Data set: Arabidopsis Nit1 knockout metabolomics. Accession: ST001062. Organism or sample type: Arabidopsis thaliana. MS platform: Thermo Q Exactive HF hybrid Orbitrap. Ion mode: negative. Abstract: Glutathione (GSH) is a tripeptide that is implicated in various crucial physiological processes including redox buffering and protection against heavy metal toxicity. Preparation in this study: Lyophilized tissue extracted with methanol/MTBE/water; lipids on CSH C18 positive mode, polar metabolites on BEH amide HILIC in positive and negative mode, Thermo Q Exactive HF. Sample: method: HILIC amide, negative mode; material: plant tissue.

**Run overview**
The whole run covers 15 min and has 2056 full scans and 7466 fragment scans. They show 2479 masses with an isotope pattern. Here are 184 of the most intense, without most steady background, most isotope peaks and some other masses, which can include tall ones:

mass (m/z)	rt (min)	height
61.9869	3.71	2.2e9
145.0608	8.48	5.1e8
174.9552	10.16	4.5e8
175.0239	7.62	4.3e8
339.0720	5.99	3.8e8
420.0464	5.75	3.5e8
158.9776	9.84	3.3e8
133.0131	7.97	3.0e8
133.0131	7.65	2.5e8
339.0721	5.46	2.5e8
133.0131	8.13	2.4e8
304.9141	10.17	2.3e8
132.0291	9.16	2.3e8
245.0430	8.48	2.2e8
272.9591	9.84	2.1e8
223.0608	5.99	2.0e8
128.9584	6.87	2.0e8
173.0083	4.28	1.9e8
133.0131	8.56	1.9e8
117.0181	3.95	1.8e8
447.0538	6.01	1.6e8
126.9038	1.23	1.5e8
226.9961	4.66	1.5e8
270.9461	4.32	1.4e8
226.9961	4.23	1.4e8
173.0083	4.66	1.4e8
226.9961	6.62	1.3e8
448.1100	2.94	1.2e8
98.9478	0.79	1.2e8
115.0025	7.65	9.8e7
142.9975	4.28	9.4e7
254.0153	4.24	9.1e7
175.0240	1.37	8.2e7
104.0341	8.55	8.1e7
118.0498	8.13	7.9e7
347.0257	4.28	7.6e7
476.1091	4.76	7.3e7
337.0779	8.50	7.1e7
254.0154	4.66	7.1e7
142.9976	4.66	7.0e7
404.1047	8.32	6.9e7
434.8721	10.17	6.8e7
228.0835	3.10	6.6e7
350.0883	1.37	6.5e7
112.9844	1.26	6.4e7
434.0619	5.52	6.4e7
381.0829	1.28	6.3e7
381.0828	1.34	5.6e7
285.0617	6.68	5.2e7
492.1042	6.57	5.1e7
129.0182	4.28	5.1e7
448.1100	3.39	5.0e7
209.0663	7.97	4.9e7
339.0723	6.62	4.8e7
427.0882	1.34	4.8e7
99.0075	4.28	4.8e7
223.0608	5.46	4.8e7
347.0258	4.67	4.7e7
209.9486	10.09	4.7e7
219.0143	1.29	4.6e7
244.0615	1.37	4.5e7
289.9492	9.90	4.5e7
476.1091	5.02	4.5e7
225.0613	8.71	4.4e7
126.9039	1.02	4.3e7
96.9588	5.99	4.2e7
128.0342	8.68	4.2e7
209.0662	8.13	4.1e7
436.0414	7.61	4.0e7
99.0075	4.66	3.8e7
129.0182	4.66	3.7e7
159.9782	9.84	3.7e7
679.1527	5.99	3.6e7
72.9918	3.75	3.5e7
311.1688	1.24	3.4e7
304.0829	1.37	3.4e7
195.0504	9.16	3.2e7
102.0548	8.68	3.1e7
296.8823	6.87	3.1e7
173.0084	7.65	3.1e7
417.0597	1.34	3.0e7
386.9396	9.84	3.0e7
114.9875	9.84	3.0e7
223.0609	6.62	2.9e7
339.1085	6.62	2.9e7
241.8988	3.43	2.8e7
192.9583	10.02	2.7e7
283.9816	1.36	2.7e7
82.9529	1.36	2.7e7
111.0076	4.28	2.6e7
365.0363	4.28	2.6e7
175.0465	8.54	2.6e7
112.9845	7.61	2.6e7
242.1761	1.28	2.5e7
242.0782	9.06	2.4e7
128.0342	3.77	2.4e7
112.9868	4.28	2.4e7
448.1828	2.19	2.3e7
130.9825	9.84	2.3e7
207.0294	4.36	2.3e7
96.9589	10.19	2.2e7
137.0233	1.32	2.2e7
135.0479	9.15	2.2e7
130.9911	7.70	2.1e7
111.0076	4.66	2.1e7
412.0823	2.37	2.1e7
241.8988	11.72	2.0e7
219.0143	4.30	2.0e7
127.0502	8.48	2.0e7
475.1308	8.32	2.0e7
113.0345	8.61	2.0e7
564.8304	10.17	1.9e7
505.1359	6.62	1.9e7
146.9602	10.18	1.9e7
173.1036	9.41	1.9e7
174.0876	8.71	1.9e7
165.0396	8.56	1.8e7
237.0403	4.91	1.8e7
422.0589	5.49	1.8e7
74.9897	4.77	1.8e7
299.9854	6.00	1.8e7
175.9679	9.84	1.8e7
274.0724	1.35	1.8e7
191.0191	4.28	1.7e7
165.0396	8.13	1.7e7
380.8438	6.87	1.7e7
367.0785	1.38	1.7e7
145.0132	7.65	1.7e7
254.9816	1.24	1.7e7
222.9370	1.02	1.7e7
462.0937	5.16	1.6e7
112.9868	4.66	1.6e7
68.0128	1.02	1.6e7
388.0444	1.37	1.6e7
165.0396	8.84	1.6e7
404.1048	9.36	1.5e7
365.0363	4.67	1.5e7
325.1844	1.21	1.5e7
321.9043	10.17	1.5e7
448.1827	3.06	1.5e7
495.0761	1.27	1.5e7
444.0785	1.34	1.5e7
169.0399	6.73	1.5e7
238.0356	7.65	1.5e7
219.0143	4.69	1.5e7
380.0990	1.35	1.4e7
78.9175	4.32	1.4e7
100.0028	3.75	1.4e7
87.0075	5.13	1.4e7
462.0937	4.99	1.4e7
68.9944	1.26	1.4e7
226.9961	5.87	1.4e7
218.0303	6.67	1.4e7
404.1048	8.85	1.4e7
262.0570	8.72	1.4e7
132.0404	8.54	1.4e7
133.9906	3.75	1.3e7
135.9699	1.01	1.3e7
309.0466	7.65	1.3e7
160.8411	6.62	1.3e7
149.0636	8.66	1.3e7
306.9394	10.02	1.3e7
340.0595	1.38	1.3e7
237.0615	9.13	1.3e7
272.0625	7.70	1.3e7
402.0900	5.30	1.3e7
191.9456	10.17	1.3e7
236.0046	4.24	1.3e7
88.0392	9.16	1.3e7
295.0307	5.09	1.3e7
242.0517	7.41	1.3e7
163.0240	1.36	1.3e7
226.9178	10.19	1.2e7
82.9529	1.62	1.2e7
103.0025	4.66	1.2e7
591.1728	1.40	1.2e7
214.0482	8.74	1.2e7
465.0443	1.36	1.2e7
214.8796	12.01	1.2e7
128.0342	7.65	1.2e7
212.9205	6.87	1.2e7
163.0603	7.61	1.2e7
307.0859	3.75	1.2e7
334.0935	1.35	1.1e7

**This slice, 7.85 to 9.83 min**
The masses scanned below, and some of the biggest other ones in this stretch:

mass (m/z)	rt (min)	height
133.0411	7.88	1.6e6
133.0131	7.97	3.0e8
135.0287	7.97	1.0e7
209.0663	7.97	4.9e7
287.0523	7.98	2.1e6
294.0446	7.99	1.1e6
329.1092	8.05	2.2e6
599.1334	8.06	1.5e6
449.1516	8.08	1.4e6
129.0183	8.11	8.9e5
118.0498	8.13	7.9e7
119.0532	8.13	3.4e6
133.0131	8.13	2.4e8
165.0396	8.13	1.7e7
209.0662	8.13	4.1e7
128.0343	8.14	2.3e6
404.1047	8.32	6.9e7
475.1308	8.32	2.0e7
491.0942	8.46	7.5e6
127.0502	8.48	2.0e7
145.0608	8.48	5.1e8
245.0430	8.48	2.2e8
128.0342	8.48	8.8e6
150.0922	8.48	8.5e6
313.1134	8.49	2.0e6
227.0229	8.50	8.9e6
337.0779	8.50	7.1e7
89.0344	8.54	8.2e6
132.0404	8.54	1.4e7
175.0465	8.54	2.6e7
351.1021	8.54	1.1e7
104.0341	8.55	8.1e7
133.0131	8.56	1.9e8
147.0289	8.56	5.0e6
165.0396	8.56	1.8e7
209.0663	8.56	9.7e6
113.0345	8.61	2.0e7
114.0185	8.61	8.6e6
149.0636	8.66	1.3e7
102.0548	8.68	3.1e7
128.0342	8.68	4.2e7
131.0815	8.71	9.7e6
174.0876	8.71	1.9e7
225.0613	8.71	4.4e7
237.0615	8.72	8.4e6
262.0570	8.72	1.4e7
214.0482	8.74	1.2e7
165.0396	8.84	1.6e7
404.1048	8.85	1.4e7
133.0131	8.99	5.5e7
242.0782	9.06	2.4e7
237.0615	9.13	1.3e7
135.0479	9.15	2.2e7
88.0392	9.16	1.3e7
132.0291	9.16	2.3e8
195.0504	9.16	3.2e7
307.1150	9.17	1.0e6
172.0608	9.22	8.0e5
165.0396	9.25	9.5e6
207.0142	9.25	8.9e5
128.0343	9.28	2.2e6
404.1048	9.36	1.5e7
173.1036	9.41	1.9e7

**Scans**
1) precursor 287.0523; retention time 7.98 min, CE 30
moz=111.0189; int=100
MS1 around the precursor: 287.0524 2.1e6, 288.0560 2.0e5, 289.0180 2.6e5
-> Best ion formula, uncertain: C10H11N2O8-. A better scan would help confirm this.
Assigned peaks:
- 111.0189 C4H3N2O2-

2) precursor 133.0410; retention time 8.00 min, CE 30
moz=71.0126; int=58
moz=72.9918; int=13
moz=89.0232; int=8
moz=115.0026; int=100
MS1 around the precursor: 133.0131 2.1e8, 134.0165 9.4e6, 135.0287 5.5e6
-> Not annotated. The spectrum may be mixed.

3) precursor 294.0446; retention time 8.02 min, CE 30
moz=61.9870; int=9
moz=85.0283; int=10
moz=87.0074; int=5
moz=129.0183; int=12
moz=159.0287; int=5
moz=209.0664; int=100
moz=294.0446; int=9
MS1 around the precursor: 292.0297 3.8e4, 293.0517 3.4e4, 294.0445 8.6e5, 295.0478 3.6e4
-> Candidate ion formulas, none certain: C13H12NO5S-, score 0.88. If right, neutral C13H13NO5S, [M-H]-. If C13H12NO5S-: peaks explained: 159.0287 C6H7O5-, 129.0183 C5H5O4-, 87.0074 C3H3O3-, 85.0283 C4H5O2-.

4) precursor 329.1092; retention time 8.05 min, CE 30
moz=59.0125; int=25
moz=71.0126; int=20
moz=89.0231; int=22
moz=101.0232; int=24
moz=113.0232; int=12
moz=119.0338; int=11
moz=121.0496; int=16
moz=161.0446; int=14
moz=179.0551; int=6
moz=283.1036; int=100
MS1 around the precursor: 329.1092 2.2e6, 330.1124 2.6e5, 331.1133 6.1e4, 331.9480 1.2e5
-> Ion formula C11H21O11-; adduct and structure open.
Assigned peaks:
- 59.0125 C2H3O2-
- 71.0126 C3H3O2-
- 89.0231 C3H5O3-
- 101.0232 C4H5O3-
- 113.0232 C5H5O3-
- 119.0338 C4H7O4-
- 121.0496 C4H9O4-
- 161.0446 C6H9O5-
- 179.0551 C6H11O6-

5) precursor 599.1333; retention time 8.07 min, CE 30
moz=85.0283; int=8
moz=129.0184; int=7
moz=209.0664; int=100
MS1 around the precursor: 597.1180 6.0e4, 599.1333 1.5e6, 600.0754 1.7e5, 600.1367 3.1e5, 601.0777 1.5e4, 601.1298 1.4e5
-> By mass alone: 85.0283 C4H5O2-. Candidate ion formulas, none certain: C36H23O9-, score 0.26.

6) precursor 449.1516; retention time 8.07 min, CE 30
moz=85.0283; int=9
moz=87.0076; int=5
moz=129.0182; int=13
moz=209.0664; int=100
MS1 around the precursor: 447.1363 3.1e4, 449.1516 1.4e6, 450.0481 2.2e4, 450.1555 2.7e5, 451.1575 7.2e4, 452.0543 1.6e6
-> By mass alone: 85.0283 C4H5O2-. Candidate ion formulas, none certain: C16H25N4O11-, score 0.45.

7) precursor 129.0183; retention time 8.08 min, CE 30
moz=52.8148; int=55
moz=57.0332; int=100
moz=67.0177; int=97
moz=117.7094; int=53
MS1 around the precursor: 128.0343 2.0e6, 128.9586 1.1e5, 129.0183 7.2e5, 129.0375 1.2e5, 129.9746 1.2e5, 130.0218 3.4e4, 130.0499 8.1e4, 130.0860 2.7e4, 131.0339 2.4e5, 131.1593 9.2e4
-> Ion formula C5H5O4-; adduct and structure open.
Assigned peaks:
- 57.0332 C3H5O-
- 67.0177 C4H3O-

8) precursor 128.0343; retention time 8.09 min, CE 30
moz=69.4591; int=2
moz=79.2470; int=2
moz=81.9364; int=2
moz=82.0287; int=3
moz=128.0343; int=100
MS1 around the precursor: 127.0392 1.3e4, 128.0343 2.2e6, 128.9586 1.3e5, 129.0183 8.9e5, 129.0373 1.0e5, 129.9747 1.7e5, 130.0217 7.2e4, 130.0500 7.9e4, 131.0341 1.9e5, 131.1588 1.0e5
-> Ion formula C5H6NO3-; adduct and structure open. A better scan would help confirm this.

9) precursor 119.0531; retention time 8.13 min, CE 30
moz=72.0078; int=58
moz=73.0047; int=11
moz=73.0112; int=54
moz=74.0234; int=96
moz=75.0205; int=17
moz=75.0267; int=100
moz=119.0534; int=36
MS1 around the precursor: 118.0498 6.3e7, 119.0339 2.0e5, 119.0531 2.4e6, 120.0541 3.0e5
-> Losses from the precursor: C2H6O to 73.0112.

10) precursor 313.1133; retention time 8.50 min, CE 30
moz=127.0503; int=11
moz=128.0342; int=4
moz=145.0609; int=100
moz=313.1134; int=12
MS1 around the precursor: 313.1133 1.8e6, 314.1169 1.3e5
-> Ion formula C10H18N4NaO6-; adduct and structure open. Another ion of the same compound would help confirm this.
Assigned peaks:
- 127.0503 C5H7N2O2-
- 128.0342 C5H6NO3-
- 313.1134 C10H18N4NaO6- precursor

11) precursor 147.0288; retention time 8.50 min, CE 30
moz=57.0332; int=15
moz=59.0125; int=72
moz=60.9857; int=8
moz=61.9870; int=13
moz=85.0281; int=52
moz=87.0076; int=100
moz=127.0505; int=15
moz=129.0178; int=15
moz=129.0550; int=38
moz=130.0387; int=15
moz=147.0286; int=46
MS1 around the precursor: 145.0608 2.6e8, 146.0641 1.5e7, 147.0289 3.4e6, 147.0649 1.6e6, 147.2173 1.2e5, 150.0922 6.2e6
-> Ion formula C5H7O5-; adduct and structure open.
Assigned peaks:
- 57.0332 C3H5O-
- 59.0125 C2H3O2-
- 85.0281 C4H5O2-
- 87.0076 C3H3O3-
- 129.0178 C5H5O4-
- 147.0286 C5H7O5- precursor

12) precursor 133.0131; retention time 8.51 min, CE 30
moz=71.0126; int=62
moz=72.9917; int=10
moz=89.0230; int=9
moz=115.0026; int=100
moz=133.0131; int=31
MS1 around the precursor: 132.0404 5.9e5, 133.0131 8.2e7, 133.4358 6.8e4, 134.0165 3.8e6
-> Ion formula C4H5O5-; adduct and structure open.
Assigned peaks:
- 71.0126 C3H3O2-
- 72.9917 C2HO3-
- 89.0230 C3H5O3-
- 115.0026 C4H3O4-
- 133.0131 C4H5O5- precursor

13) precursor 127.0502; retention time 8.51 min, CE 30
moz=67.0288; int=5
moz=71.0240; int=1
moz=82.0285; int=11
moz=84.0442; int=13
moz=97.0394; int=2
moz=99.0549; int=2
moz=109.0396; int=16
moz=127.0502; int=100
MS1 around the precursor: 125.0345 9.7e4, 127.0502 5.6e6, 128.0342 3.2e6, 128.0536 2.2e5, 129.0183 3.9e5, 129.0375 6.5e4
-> Ion formula C5H7N2O2-; adduct and structure open.
Assigned peaks:
- 67.0288 C3H3N2-
- 71.0240 C2H3N2O-
- 82.0285 C4H4NO-
- 84.0442 C4H6NO-
- 97.0394 C4H5N2O-
- 99.0549 C4H7N2O-
- 109.0396 C5H5N2O-
- 127.0502 C5H7N2O2- precursor

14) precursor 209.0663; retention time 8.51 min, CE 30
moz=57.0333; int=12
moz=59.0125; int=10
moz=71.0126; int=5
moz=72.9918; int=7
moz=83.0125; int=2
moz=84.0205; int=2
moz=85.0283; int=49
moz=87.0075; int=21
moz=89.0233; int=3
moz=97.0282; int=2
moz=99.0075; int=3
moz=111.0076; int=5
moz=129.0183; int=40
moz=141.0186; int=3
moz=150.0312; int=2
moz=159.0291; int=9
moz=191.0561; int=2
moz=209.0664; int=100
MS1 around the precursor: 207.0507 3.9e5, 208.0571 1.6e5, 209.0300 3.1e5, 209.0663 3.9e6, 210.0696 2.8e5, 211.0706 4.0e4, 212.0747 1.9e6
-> Ion C7H13O7-, likely [M-H]- of C7H14O7; structure open.
Possible structures for C7H14O7 [M-H]- (probability):
- 2,4,5,6-tetrahydroxy-3-methoxyhexanoic acid, COC(C(O)C(=O)O)C(O)C(O)CO (in silico), p=0.12
- COC(CO)C(O)C(O)C(O)C(=O)O (in silico), p=0.03
- other, p=0.85
Assigned peaks:
- 57.0333 C3H5O-
- 59.0125 C2H3O2-
- 71.0126 C3H3O2-
- 72.9918 C2HO3-
- 83.0125 C4H3O2-
- 85.0283 C4H5O2-
- 87.0075 C3H3O3-
- 89.0233 C3H5O3-
- 97.0282 C5H5O2-
- 99.0075 C4H3O3-
- 111.0076 C5H3O3-
- 129.0183 C5H5O4-
- 141.0186 C6H5O4-
- 159.0291 C6H7O5-
- 209.0664 C7H13O7- precursor

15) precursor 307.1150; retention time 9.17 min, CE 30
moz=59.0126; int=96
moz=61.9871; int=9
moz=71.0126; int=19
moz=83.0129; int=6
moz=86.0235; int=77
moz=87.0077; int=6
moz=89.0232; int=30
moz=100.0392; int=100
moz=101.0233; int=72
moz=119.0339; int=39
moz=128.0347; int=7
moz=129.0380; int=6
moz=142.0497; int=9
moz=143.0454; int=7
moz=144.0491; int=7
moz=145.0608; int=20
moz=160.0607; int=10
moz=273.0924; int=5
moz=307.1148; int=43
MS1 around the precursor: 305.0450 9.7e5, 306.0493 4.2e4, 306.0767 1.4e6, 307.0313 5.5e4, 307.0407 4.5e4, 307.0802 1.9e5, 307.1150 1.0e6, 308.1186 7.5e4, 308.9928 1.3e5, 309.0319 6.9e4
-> Level 3: related to the [M-H]- ion of N-acetylglucosamine, CC(O)=NC1C(O)OC(CO)C(O)C1O, with +C3H5NO2 (+87.0320 Da). So [M-H]- of C11H20N2O8. The scaffold is a hypothesis.
Assigned peaks:
- 59.0126 C2H3O2-
- 71.0126 C3H3O2-
- 83.0129 C4H3O2-
- 89.0232 C3H5O3-
- 100.0392 C4H6NO2-
- 101.0233 C4H5O3-
- 119.0339 C4H7O4-
- 142.0497 C6H8NO3-
- 145.0608 C5H9N2O3-
- 307.1148 C11H19N2O8- precursor

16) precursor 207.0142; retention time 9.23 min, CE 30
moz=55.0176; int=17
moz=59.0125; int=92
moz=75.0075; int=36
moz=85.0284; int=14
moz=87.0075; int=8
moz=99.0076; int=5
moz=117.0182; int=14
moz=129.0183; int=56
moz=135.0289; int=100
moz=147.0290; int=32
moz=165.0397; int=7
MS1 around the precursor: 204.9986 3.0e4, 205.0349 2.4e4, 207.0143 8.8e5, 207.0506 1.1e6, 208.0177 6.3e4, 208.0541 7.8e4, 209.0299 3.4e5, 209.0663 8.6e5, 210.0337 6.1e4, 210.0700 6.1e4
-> Ion C6H7O8-, likely [M-H]- of C6H8O8; structure open. The spectrum may be mixed.
Possible structures for C6H8O8 [M-H]- (probability):
- 3,4-dihydroxy-2-oxalooxybutanoic acid, O=C(O)C(=O)OC(C(=O)O)C(O)CO, p=0.29
- other, p=0.71
Assigned peaks:
- 55.0176 C3H3O-
- 59.0125 C2H3O2-
- 75.0075 C2H3O3-
- 85.0284 C4H5O2-
- 87.0075 C3H3O3-
- 99.0076 C4H3O3-
- 117.0182 C4H5O4-
- 129.0183 C5H5O4-
- 135.0289 C4H7O5-

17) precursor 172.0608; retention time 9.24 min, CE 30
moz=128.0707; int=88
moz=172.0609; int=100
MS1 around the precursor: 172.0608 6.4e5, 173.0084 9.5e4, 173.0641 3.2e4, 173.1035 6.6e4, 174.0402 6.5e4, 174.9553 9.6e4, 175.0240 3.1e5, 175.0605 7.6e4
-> Ion C7H10NO4-, likely [M-H]- of C7H11NO4; structure open. A better scan would help confirm this.
Assigned peaks:
- 128.0707 C6H10NO2-
- 172.0609 C7H10NO4- precursor

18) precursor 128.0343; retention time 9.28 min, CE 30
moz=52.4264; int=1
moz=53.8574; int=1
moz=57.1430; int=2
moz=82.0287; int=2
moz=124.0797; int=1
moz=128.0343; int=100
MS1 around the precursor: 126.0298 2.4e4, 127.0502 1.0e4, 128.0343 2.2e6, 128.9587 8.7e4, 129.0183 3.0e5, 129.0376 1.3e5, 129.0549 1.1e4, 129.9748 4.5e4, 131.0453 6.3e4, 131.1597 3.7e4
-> Best ion formula, uncertain: C5H6NO3-. A better scan would help confirm this.

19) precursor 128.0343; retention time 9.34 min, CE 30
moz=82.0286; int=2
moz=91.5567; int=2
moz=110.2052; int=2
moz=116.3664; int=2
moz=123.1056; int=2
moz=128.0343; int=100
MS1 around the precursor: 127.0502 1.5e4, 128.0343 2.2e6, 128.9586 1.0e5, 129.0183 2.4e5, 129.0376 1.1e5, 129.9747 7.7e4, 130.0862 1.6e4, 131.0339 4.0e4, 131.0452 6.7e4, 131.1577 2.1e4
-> Best ion formula, uncertain: C5H6NO3-. A better scan would help confirm this.

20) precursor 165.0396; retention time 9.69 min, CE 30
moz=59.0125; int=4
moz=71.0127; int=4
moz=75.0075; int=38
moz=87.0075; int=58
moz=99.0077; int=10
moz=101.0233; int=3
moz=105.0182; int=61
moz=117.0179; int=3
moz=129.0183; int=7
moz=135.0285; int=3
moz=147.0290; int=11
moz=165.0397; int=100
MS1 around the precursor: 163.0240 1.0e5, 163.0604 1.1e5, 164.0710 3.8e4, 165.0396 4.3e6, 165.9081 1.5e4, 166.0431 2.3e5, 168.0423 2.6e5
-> Ion formula C5H9O6-; adduct and structure open. Likely class: Organooxygen compounds.
Assigned peaks:
- 59.0125 C2H3O2-
- 71.0127 C3H3O2-
- 75.0075 C2H3O3-
- 87.0075 C3H3O3-
- 99.0077 C4H3O3-
- 101.0233 C4H5O3-
- 105.0182 C3H5O4-
- 117.0179 C4H5O4-
- 129.0183 C5H5O4-
- 135.0285 C4H7O5-
- 147.0290 C5H7O5-
- 165.0397 C5H9O6- precursor

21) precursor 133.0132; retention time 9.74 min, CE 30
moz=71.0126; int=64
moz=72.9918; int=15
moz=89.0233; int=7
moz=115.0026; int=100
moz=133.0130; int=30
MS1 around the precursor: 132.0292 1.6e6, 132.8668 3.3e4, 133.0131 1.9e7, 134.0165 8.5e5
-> Ion formula C4H5O5-; adduct and structure open. May be an in-source fragment.
Assigned peaks:
- 71.0126 C3H3O2-
- 72.9918 C2HO3-
- 89.0233 C3H5O3-
- 115.0026 C4H3O4-
- 133.0130 C4H5O5- precursor

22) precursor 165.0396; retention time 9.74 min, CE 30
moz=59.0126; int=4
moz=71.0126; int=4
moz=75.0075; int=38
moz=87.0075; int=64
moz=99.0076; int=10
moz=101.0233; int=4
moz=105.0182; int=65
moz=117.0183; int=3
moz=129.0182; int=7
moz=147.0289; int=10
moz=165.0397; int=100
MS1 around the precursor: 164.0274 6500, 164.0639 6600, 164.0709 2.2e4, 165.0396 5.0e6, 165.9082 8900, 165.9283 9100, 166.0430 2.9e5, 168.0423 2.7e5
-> Ion formula C5H9O6-; adduct and structure open. Likely class: Organooxygen compounds.
Assigned peaks:
- 59.0126 C2H3O2-
- 71.0126 C3H3O2-
- 75.0075 C2H3O3-
- 87.0075 C3H3O3-
- 99.0076 C4H3O3-
- 101.0233 C4H5O3-
- 105.0182 C3H5O4-
- 117.0183 C4H5O4-
- 129.0182 C5H5O4-
- 147.0289 C5H7O5-
- 165.0397 C5H9O6- precursor

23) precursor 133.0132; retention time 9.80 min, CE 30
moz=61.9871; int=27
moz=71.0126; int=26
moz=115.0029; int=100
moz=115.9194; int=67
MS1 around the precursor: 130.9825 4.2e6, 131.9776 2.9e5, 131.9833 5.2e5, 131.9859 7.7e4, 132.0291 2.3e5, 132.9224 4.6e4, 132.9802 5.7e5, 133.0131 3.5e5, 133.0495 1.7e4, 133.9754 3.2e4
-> Ion formula C4H5O5-; adduct and structure open. May be an in-source fragment.
Assigned peaks:
- 71.0126 C3H3O2-
- 115.0029 C4H3O4-

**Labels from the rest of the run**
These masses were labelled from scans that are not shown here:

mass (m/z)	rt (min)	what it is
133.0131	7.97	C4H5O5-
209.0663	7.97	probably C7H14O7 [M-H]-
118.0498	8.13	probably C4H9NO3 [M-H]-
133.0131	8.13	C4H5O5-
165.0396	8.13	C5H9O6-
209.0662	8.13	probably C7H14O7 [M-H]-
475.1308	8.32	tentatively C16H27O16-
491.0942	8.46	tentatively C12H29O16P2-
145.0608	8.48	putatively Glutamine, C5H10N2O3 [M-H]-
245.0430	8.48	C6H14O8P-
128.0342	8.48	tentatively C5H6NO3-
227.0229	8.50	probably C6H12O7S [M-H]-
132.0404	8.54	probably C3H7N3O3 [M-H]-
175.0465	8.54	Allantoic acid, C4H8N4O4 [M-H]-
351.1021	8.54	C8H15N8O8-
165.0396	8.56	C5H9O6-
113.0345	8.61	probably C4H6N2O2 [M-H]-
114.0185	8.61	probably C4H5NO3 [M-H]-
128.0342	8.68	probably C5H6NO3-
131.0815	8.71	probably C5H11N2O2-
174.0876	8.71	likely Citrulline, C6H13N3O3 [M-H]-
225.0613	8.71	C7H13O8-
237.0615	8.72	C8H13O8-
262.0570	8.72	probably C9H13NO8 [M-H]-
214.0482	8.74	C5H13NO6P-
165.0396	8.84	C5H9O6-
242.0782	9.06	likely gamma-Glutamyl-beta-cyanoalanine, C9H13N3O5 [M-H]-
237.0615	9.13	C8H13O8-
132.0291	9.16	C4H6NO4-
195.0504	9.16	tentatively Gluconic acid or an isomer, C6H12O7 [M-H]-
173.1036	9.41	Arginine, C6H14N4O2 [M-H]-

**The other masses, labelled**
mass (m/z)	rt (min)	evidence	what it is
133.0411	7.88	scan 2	unknown
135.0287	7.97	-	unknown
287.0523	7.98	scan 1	tentatively C10H11N2O8-
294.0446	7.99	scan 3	unknown
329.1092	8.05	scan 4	C11H21O11-
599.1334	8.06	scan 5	unknown
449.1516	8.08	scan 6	unknown
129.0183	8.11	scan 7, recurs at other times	C5H5O4- (perhaps background, or a peak's tail)
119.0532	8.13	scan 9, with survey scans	probably an isotope peak of 118.0498
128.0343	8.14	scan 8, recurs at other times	probably C5H6NO3- (perhaps background, or a peak's tail)
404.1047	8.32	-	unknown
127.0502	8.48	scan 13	C5H7N2O2-
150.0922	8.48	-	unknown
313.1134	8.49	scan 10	probably C10H18N4NaO6-
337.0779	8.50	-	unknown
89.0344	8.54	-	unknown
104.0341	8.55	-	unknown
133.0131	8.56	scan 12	C4H5O5-
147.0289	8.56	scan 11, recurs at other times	C5H7O5- (perhaps background, or a peak's tail)
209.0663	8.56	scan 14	probably C7H14O7 [M-H]-
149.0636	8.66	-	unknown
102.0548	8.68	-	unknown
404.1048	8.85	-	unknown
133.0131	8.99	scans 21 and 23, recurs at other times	C4H5O5- (perhaps background, or a peak's tail)
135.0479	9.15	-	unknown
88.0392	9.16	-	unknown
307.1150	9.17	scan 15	probably C11H20N2O8 [M-H]-
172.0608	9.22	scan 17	probably C7H11NO4 [M-H]-
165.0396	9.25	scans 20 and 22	C5H9O6-
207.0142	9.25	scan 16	probably C6H8O8 [M-H]- (the spectrum may be mixed)
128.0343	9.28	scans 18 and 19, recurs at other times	tentatively C5H6NO3- (perhaps background, or a peak's tail)
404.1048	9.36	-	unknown